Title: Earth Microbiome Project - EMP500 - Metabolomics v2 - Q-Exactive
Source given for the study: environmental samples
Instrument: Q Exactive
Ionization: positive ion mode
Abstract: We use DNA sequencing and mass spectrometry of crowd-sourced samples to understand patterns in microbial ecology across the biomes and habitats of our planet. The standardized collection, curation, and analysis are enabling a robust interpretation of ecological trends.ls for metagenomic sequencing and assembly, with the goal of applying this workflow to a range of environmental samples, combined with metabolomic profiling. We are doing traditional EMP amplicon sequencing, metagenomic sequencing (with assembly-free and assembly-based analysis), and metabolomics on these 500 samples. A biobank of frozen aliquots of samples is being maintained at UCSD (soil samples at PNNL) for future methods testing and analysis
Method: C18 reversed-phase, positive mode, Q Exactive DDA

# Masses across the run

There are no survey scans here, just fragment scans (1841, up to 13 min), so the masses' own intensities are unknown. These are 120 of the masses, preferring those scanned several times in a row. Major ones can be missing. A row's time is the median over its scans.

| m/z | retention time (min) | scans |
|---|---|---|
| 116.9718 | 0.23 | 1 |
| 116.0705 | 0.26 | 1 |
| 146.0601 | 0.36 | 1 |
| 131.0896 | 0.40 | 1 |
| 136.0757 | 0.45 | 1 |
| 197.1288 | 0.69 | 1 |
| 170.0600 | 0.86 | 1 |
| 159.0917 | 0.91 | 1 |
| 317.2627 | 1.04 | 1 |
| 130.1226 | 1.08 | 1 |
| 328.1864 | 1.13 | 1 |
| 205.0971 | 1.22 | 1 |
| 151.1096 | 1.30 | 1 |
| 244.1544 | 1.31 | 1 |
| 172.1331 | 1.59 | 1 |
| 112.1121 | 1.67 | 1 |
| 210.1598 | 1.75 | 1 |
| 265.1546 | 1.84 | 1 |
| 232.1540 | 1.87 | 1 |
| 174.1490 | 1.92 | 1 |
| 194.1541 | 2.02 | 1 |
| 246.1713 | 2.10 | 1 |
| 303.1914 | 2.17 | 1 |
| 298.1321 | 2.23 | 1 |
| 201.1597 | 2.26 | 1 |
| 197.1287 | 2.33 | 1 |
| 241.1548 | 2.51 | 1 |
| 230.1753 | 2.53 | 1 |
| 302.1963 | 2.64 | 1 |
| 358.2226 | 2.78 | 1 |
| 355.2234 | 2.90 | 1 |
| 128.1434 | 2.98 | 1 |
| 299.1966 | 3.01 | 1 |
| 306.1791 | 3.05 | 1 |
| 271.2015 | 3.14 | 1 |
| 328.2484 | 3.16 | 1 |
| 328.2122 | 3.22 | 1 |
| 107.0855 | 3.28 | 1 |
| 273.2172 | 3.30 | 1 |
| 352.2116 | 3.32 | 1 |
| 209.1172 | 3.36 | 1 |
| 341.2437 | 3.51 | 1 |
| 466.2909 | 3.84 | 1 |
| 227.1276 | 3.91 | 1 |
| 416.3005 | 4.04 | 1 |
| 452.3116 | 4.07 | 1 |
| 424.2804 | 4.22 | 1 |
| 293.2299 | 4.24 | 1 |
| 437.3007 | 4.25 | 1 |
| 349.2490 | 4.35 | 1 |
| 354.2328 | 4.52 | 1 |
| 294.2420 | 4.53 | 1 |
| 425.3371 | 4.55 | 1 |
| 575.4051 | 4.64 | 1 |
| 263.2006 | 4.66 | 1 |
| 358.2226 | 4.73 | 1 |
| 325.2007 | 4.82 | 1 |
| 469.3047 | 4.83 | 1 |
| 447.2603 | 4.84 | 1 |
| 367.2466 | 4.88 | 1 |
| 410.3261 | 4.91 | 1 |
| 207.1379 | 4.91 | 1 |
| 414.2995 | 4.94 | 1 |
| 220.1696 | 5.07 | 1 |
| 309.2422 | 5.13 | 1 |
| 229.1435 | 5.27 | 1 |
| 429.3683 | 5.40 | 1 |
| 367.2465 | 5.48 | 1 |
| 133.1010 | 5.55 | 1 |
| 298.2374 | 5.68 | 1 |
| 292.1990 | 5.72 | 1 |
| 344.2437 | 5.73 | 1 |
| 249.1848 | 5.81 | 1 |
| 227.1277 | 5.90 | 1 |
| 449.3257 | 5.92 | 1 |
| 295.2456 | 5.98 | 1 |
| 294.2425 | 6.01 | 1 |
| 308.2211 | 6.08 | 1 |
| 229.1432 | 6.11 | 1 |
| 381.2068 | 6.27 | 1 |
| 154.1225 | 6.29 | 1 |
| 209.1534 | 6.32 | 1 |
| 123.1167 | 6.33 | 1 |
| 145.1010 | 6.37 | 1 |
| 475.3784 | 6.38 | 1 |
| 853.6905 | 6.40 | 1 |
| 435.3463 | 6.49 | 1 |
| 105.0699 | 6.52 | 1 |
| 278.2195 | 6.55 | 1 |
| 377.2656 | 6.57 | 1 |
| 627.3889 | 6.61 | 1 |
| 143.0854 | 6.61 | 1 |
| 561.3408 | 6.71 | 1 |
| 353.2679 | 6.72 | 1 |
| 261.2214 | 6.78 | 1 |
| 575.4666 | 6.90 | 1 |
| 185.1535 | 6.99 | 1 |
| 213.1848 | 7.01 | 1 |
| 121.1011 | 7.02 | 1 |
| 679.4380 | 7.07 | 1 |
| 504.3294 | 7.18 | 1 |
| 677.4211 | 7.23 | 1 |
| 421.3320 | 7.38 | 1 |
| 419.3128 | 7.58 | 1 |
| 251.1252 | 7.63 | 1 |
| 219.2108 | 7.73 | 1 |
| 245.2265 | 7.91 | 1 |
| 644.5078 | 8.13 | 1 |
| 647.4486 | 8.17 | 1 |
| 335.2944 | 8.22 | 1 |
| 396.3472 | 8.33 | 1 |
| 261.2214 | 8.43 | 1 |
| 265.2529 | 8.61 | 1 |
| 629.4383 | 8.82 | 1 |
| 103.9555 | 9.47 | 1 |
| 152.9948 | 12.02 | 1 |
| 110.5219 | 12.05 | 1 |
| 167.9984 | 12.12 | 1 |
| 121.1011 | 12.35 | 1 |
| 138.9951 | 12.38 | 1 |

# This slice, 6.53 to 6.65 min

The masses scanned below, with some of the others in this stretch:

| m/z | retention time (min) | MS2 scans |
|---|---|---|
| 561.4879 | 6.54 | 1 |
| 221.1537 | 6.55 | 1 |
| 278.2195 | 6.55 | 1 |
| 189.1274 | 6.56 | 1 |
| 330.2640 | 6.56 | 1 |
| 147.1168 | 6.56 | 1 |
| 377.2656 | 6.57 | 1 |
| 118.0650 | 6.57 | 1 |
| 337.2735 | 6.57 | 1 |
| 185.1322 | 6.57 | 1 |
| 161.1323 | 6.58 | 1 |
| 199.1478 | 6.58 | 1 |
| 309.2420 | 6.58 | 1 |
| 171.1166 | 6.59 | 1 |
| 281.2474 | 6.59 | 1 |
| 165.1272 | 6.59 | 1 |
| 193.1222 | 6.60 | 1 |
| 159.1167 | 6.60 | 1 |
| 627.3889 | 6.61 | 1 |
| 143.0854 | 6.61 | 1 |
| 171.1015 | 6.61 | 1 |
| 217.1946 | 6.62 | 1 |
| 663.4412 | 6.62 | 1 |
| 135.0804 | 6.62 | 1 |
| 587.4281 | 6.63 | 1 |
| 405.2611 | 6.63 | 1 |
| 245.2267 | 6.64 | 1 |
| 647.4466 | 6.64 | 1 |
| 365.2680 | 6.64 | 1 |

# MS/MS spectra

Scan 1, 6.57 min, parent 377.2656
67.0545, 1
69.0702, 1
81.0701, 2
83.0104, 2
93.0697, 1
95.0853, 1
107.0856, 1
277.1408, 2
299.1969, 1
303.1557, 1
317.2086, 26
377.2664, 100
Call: Small ions: 95.0853 C7H11+, 81.0701 C6H9+, 67.0545 C5H7+.

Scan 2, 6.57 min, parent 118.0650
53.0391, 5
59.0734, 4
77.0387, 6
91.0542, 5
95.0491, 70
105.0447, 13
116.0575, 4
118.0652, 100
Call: Best ion formula, uncertain: C8H8N+.

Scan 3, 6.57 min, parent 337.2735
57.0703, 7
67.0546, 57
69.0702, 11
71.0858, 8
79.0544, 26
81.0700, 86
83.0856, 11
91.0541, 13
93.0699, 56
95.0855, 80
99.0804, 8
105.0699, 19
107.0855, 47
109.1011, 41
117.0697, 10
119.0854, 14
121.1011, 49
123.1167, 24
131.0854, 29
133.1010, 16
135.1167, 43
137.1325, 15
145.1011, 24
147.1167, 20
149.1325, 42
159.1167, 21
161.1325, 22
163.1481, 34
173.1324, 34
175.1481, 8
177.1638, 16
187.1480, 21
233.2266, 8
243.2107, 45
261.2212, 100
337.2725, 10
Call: Ion formula C21H37O3+; adduct and structure open. (p = 1.00).
Peak assignments:
  337.2725 C21H37O3+ (precursor)
  261.2212 C18H29O+ (loss of C3H8O2)
  243.2107 C18H27+
  233.2266 C17H29+
  177.1638 C13H21+
  175.1481 C13H19+
  173.1324 C13H17+
  163.1481 C12H19+
  161.1325 C12H17+
  159.1167 C12H15+
  149.1325 C11H17+
  147.1167 C11H15+
  145.1011 C11H13+
  137.1325 C10H17+
  135.1167 C10H15+
  131.0854 C10H11+
  123.1167 C9H15+
  119.0854 C9H11+
  117.0697 C9H9+
  109.1011 C8H13+
  107.0855 C8H11+
  105.0699 C8H9+
  99.0804 C6H11O+
  95.0855 C7H11+
  93.0699 C7H9+
  91.0541 C7H7+
  83.0856 C6H11+
  81.0700 C6H9+
  79.0544 C6H7+
  71.0858 C5H11+
  69.0702 C5H9+
  67.0546 C5H7+
  57.0703 C4H9+

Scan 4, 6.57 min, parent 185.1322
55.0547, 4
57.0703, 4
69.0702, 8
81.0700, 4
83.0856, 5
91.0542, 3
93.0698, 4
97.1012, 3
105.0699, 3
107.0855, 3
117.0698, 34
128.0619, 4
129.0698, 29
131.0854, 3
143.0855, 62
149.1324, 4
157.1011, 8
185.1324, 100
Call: Ion formula C14H17+; adduct and structure open. (p = 1.00).
Peak assignments:
  185.1324 C14H17+ (precursor)
  157.1011 C12H13+ (loss of C2H4)
  143.0855 C11H11+ (loss of C3H6)
  131.0854 C10H11+ (loss of C4H6)
  129.0698 C10H9+ (loss of C4H8)
  117.0698 C9H9+ (loss of C5H8)
  107.0855 C8H11+ (loss of C6H6)
  105.0699 C8H9+ (loss of C6H8)
  97.1012 C7H13+ (loss of C7H4)
  93.0698 C7H9+ (loss of C7H8)
  91.0542 C7H7+ (loss of C7H10)
  83.0856 C6H11+
  81.0700 C6H9+
  69.0702 C5H9+
  57.0703 C4H9+
  55.0547 C4H7+

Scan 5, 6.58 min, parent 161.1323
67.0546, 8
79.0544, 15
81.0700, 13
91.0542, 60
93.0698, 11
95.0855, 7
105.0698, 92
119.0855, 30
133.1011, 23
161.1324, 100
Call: Ion formula C12H17+; adduct and structure open. (p = 0.99).
Peak assignments:
  161.1324 C12H17+ (precursor)
  119.0855 C9H11+ (loss of C3H6)
  105.0698 C8H9+ (loss of C4H8)
  95.0855 C7H11+ (loss of C5H6)
  93.0698 C7H9+ (loss of C5H8)
  91.0542 C7H7+ (loss of C5H10)
  81.0700 C6H9+ (loss of C6H8)
  79.0544 C6H7+ (loss of C6H10)
  67.0546 C5H7+ (loss of C7H10)

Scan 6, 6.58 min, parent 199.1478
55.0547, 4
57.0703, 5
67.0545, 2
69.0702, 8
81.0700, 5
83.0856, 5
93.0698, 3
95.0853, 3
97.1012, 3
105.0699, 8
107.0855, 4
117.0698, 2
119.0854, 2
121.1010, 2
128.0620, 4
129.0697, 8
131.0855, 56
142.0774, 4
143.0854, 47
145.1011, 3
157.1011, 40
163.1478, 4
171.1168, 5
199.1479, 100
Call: Ion formula C15H19+; adduct and structure open. (p = 1.00).
Peak assignments:
  199.1479 C15H19+ (precursor)
  171.1168 C13H15+ (loss of C2H4)
  157.1011 C12H13+ (loss of C3H6)
  145.1011 C11H13+ (loss of C4H6)
  143.0854 C11H11+ (loss of C4H8)
  131.0855 C10H11+ (loss of C5H8)
  129.0697 C10H9+ (loss of C5H10)
  119.0854 C9H11+ (loss of C6H8)
  117.0698 C9H9+ (loss of C6H10)
  107.0855 C8H11+ (loss of C7H8)
  105.0699 C8H9+ (loss of C7H10)
  97.1012 C7H13+
  95.0853 C7H11+
  93.0698 C7H9+
  83.0856 C6H11+
  81.0700 C6H9+
  69.0702 C5H9+
  67.0545 C5H7+
  57.0703 C4H9+
  55.0547 C4H7+

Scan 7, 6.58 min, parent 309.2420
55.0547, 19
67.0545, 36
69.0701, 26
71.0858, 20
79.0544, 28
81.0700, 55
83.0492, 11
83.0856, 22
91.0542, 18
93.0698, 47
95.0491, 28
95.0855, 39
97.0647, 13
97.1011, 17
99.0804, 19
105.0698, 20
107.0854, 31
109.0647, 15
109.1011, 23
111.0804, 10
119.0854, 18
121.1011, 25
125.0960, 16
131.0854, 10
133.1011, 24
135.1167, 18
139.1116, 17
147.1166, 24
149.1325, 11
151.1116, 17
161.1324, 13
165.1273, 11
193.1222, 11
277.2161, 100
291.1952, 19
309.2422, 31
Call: Level 3: related to FA 18:3;O, with +CH2 (+14.0157 Da). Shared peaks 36, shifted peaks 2. Formula C19H32O3, [M+H]+. Most simply one more CH2 (methylated form or homolog), position undetermined. The link is tentative.
Peak assignments:
  309.2422 C19H33O3+ (precursor)
  277.2161 C18H29O2+ (loss of CH4O)
  165.1273 C11H17O+
  161.1324 C12H17+
  151.1116 C10H15O+
  149.1325 C11H17+
  147.1166 C11H15+
  139.1116 C9H15O+
  135.1167 C10H15+
  131.0854 C10H11+
  125.0960 C8H13O+
  119.0854 C9H11+
  111.0804 C7H11O+
  109.1011 C8H13+
  109.0647 C7H9O+
  107.0854 C8H11+
  105.0698 C8H9+
  99.0804 C6H11O+
  97.1011 C7H13+
  97.0647 C6H9O+
  95.0855 C7H11+
  95.0491 C6H7O+
  93.0698 C7H9+
  91.0542 C7H7+
  83.0856 C6H11+
  83.0492 C5H7O+
  81.0700 C6H9+
  79.0544 C6H7+
  71.0858 C5H11+
  69.0701 C5H9+
  67.0545 C5H7+
  55.0547 C4H7+

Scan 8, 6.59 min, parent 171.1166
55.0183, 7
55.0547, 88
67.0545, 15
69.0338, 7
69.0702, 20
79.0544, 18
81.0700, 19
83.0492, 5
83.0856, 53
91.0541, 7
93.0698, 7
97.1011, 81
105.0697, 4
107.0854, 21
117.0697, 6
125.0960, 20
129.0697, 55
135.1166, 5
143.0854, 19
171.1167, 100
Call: Best ion formula, uncertain: C13H15+. (p = 0.77).
Peak assignments:
  171.1167 C13H15+ (precursor)
  143.0854 C11H11+ (loss of C2H4)
  129.0697 C10H9+ (loss of C3H6)
  117.0697 C9H9+ (loss of C4H6)
  107.0854 C8H11+ (loss of C5H4)
  105.0697 C8H9+ (loss of C5H6)
  93.0698 C7H9+ (loss of C6H6)
  91.0541 C7H7+ (loss of C6H8)
  83.0856 C6H11+ (loss of C7H4)
  81.0700 C6H9+ (loss of C7H6)
  79.0544 C6H7+ (loss of C7H8)
  69.0702 C5H9+
  67.0545 C5H7+
  55.0547 C4H7+

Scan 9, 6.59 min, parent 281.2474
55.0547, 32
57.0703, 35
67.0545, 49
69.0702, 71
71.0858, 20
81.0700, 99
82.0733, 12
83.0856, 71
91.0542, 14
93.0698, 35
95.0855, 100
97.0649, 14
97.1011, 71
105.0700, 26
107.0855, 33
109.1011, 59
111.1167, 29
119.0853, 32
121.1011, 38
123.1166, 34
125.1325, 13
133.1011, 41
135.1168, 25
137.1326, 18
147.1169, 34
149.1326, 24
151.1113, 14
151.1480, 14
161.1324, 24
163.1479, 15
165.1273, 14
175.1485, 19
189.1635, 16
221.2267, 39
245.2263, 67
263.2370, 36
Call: Ion formula C18H33O2+; adduct and structure open. (p = 1.00).
Peak assignments:
  263.2370 C18H31O+ (loss of H2O)
  245.2263 C18H29+ (loss of 2 H2O)
  221.2267 C16H29+ (loss of C2H4O2)
  165.1273 C11H17O+
  163.1479 C12H19+
  151.1480 C11H19+
  151.1113 C10H15O+
  149.1326 C11H17+
  147.1169 C11H15+
  137.1326 C10H17+
  135.1168 C10H15+
  125.1325 C9H17+
  123.1166 C9H15+
  119.0853 C9H11+
  111.1167 C8H15+
  109.1011 C8H13+
  107.0855 C8H11+
  105.0700 C8H9+
  97.1011 C7H13+
  97.0649 C6H9O+
  95.0855 C7H11+
  93.0698 C7H9+
  91.0542 C7H7+
  83.0856 C6H11+
  81.0700 C6H9+
  71.0858 C5H11+
  69.0702 C5H9+
  67.0545 C5H7+
  57.0703 C4H9+
  55.0547 C4H7+

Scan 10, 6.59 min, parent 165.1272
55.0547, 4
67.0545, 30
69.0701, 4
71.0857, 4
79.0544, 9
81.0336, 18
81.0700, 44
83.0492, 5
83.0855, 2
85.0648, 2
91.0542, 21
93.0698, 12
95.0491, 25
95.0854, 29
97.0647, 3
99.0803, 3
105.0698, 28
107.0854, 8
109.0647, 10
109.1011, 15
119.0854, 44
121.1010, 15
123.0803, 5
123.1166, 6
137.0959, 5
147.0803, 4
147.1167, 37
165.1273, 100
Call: Ion formula C11H17O+; adduct and structure open. (p = 1.00). Likely class: Organooxygen compounds.
Peak assignments:
  165.1273 C11H17O+ (precursor)
  147.1167 C11H15+ (loss of H2O)
  137.0959 C9H13O+ (loss of C2H4)
  123.1166 C9H15+ (loss of C2H2O)
  123.0803 C8H11O+ (loss of C3H6)
  119.0854 C9H11+ (loss of C2H6O)
  109.1011 C8H13+ (loss of C3H4O)
  109.0647 C7H9O+ (loss of C4H8)
  107.0854 C8H11+ (loss of C3H6O)
  105.0698 C8H9+ (loss of C3H8O)
  99.0803 C6H11O+ (loss of C5H6)
  97.0647 C6H9O+ (loss of C5H8)
  95.0854 C7H11+ (loss of C4H6O)
  95.0491 C6H7O+ (loss of C5H10)
  93.0698 C7H9+ (loss of C4H8O)
  91.0542 C7H7+ (loss of C4H10O)
  85.0648 C5H9O+ (loss of C6H8)
  83.0855 C6H11+ (loss of C5H6O)
  83.0492 C5H7O+ (loss of C6H10)
  81.0700 C6H9+ (loss of C5H8O)
  81.0336 C5H5O+ (loss of C6H12)
  79.0544 C6H7+ (loss of C5H10O)
  71.0857 C5H11+ (loss of C6H6O)
  69.0701 C5H9+ (loss of C6H8O)
  67.0545 C5H7+ (loss of C6H10O)
  55.0547 C4H7+

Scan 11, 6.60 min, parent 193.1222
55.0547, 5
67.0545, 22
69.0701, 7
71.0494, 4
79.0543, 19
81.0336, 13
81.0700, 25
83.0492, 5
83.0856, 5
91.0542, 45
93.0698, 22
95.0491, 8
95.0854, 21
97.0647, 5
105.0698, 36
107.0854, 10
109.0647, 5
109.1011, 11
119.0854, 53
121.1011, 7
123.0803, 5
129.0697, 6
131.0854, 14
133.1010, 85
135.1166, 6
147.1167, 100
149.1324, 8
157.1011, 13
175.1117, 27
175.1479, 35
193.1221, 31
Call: Ion formula C12H17O2+; adduct and structure open. (p = 1.00).
Peak assignments:
  193.1221 C12H17O2+ (precursor)
  175.1117 C12H15O+ (loss of H2O)
  157.1011 C12H13+ (loss of 2 H2O)
  149.1324 C11H17+ (loss of CO2)
  147.1167 C11H15+ (loss of CH2O2)
  135.1166 C10H15+ (loss of C2H2O2)
  131.0854 C10H11+ (loss of C2H6O2)
  129.0697 C10H9+
  123.0803 C8H11O+ (loss of C4H6O)
  119.0854 C9H11+ (loss of C3H6O2)
  109.1011 C8H13+ (loss of C4H4O2)
  109.0647 C7H9O+ (loss of C5H8O)
  107.0854 C8H11+ (loss of C4H6O2)
  105.0698 C8H9+ (loss of C4H8O2)
  97.0647 C6H9O+ (loss of C6H8O)
  95.0854 C7H11+ (loss of C5H6O2)
  95.0491 C6H7O+ (loss of C6H10O)
  93.0698 C7H9+
  91.0542 C7H7+
  83.0856 C6H11+
  83.0492 C5H7O+
  81.0700 C6H9+
  81.0336 C5H5O+
  79.0543 C6H7+
  71.0494 C4H7O+
  69.0701 C5H9+
  67.0545 C5H7+
  55.0547 C4H7+

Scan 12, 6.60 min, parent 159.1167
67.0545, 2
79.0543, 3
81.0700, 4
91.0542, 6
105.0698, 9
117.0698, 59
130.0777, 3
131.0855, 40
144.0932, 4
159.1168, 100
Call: Ion formula C12H15+; adduct and structure open. (p = 1.00).
Peak assignments:
  159.1168 C12H15+ (precursor)
  131.0855 C10H11+ (loss of C2H4)
  117.0698 C9H9+ (loss of C3H6)
  105.0698 C8H9+ (loss of C4H6)
  91.0542 C7H7+ (loss of C5H8)
  81.0700 C6H9+ (loss of C6H6)
  79.0543 C6H7+ (loss of C6H8)
  67.0545 C5H7+ (loss of C7H8)

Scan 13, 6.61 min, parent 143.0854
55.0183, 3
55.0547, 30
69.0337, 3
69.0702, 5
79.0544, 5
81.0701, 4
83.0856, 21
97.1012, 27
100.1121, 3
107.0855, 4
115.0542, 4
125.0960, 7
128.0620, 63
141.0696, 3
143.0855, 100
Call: Best ion formula, uncertain: C11H11+. May be an in-source fragment. (p = 0.74).
Peak assignments:
  143.0855 C11H11+ (precursor)
  128.0620 C10H8+•
  115.0542 C9H7+ (loss of C2H4)
  79.0544 C6H7+ (loss of C5H4)
  55.0547 C4H7+ (loss of C7H4)

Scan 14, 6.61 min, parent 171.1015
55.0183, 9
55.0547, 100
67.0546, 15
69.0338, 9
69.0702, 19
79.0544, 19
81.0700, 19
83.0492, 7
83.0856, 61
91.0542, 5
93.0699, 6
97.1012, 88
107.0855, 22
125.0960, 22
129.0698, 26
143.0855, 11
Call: Ion formula C9H15O3+; adduct and structure open. (p = 1.00). Likely class: Lactones.
Peak assignments:
  125.0960 C8H13O+ (loss of CH2O2)
  107.0855 C8H11+ (loss of CH2O2 + H2O)
  97.1012 C7H13+ (loss of C2H2O3)
  93.0699 C7H9+ (loss of C2H6O3)
  91.0542 C7H7+
  83.0856 C6H11+ (loss of C3H4O3)
  83.0492 C5H7O+ (loss of C4H8O2)
  81.0700 C6H9+ (loss of C3H6O3)
  79.0544 C6H7+ (loss of C3H8O3)
  69.0702 C5H9+
  69.0338 C4H5O+
  67.0546 C5H7+
  55.0547 C4H7+
  55.0183 C3H3O+

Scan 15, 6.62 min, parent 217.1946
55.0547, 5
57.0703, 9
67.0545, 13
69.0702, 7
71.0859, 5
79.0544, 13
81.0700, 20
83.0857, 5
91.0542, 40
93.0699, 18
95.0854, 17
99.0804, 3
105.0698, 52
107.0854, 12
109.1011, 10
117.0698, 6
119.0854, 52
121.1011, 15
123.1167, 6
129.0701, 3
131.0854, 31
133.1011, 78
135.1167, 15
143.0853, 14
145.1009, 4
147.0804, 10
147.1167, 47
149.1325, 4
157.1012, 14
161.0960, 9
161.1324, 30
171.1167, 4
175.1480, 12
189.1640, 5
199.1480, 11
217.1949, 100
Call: Ion formula C16H25+; adduct and structure open. (p = 0.99).
Peak assignments:
  217.1949 C16H25+ (precursor)
  189.1640 C14H21+ (loss of C2H4)
  175.1480 C13H19+ (loss of C3H6)
  161.1324 C12H17+ (loss of C4H8)
  149.1325 C11H17+ (loss of C5H8)
  147.1167 C11H15+ (loss of C5H10)
  145.1009 C11H13+ (loss of C5H12)
  135.1167 C10H15+ (loss of C6H10)
  131.0854 C10H11+ (loss of C6H14)
  123.1167 C9H15+ (loss of C7H10)
  119.0854 C9H11+ (loss of C7H14)
  117.0698 C9H9+
  109.1011 C8H13+
  107.0854 C8H11+
  105.0698 C8H9+
  95.0854 C7H11+
  93.0699 C7H9+
  91.0542 C7H7+
  83.0857 C6H11+
  81.0700 C6H9+
  79.0544 C6H7+
  71.0859 C5H11+
  69.0702 C5H9+
  67.0545 C5H7+
  57.0703 C4H9+
  55.0547 C4H7+

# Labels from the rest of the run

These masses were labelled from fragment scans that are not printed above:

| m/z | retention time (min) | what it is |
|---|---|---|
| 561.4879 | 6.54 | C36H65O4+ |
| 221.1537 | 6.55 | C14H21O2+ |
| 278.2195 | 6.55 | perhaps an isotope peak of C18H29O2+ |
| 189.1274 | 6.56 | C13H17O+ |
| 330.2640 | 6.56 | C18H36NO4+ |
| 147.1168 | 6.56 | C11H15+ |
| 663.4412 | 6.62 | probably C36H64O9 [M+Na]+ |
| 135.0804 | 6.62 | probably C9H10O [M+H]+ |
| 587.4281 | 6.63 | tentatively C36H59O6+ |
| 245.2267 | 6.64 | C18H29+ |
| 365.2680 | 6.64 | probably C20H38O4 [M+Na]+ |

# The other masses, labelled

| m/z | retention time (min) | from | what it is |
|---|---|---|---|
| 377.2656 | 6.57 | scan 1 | unlabelled |
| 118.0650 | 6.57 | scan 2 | tentatively C8H8N+ |
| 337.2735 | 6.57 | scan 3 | C21H37O3+ |
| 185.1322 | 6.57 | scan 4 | C14H17+ |
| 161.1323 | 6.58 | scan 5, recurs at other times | C12H17+ (perhaps background, or a peak's tail) |
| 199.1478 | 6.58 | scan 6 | C15H19+ |
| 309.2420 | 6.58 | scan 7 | probably C19H32O3 [M+H]+ |
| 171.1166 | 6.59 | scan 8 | tentatively C13H15+ |
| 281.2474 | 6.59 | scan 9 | C18H33O2+ |
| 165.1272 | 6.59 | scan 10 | C11H17O+ |
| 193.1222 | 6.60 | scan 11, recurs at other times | C12H17O2+ (perhaps background, or a peak's tail) |
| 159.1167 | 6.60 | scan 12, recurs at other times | C12H15+ (perhaps background, or a peak's tail) |
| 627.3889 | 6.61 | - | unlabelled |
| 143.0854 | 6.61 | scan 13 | tentatively C11H11+ |
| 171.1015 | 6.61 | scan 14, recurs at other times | C9H15O3+ (perhaps background, or a peak's tail) |
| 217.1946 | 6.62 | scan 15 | C16H25+ |
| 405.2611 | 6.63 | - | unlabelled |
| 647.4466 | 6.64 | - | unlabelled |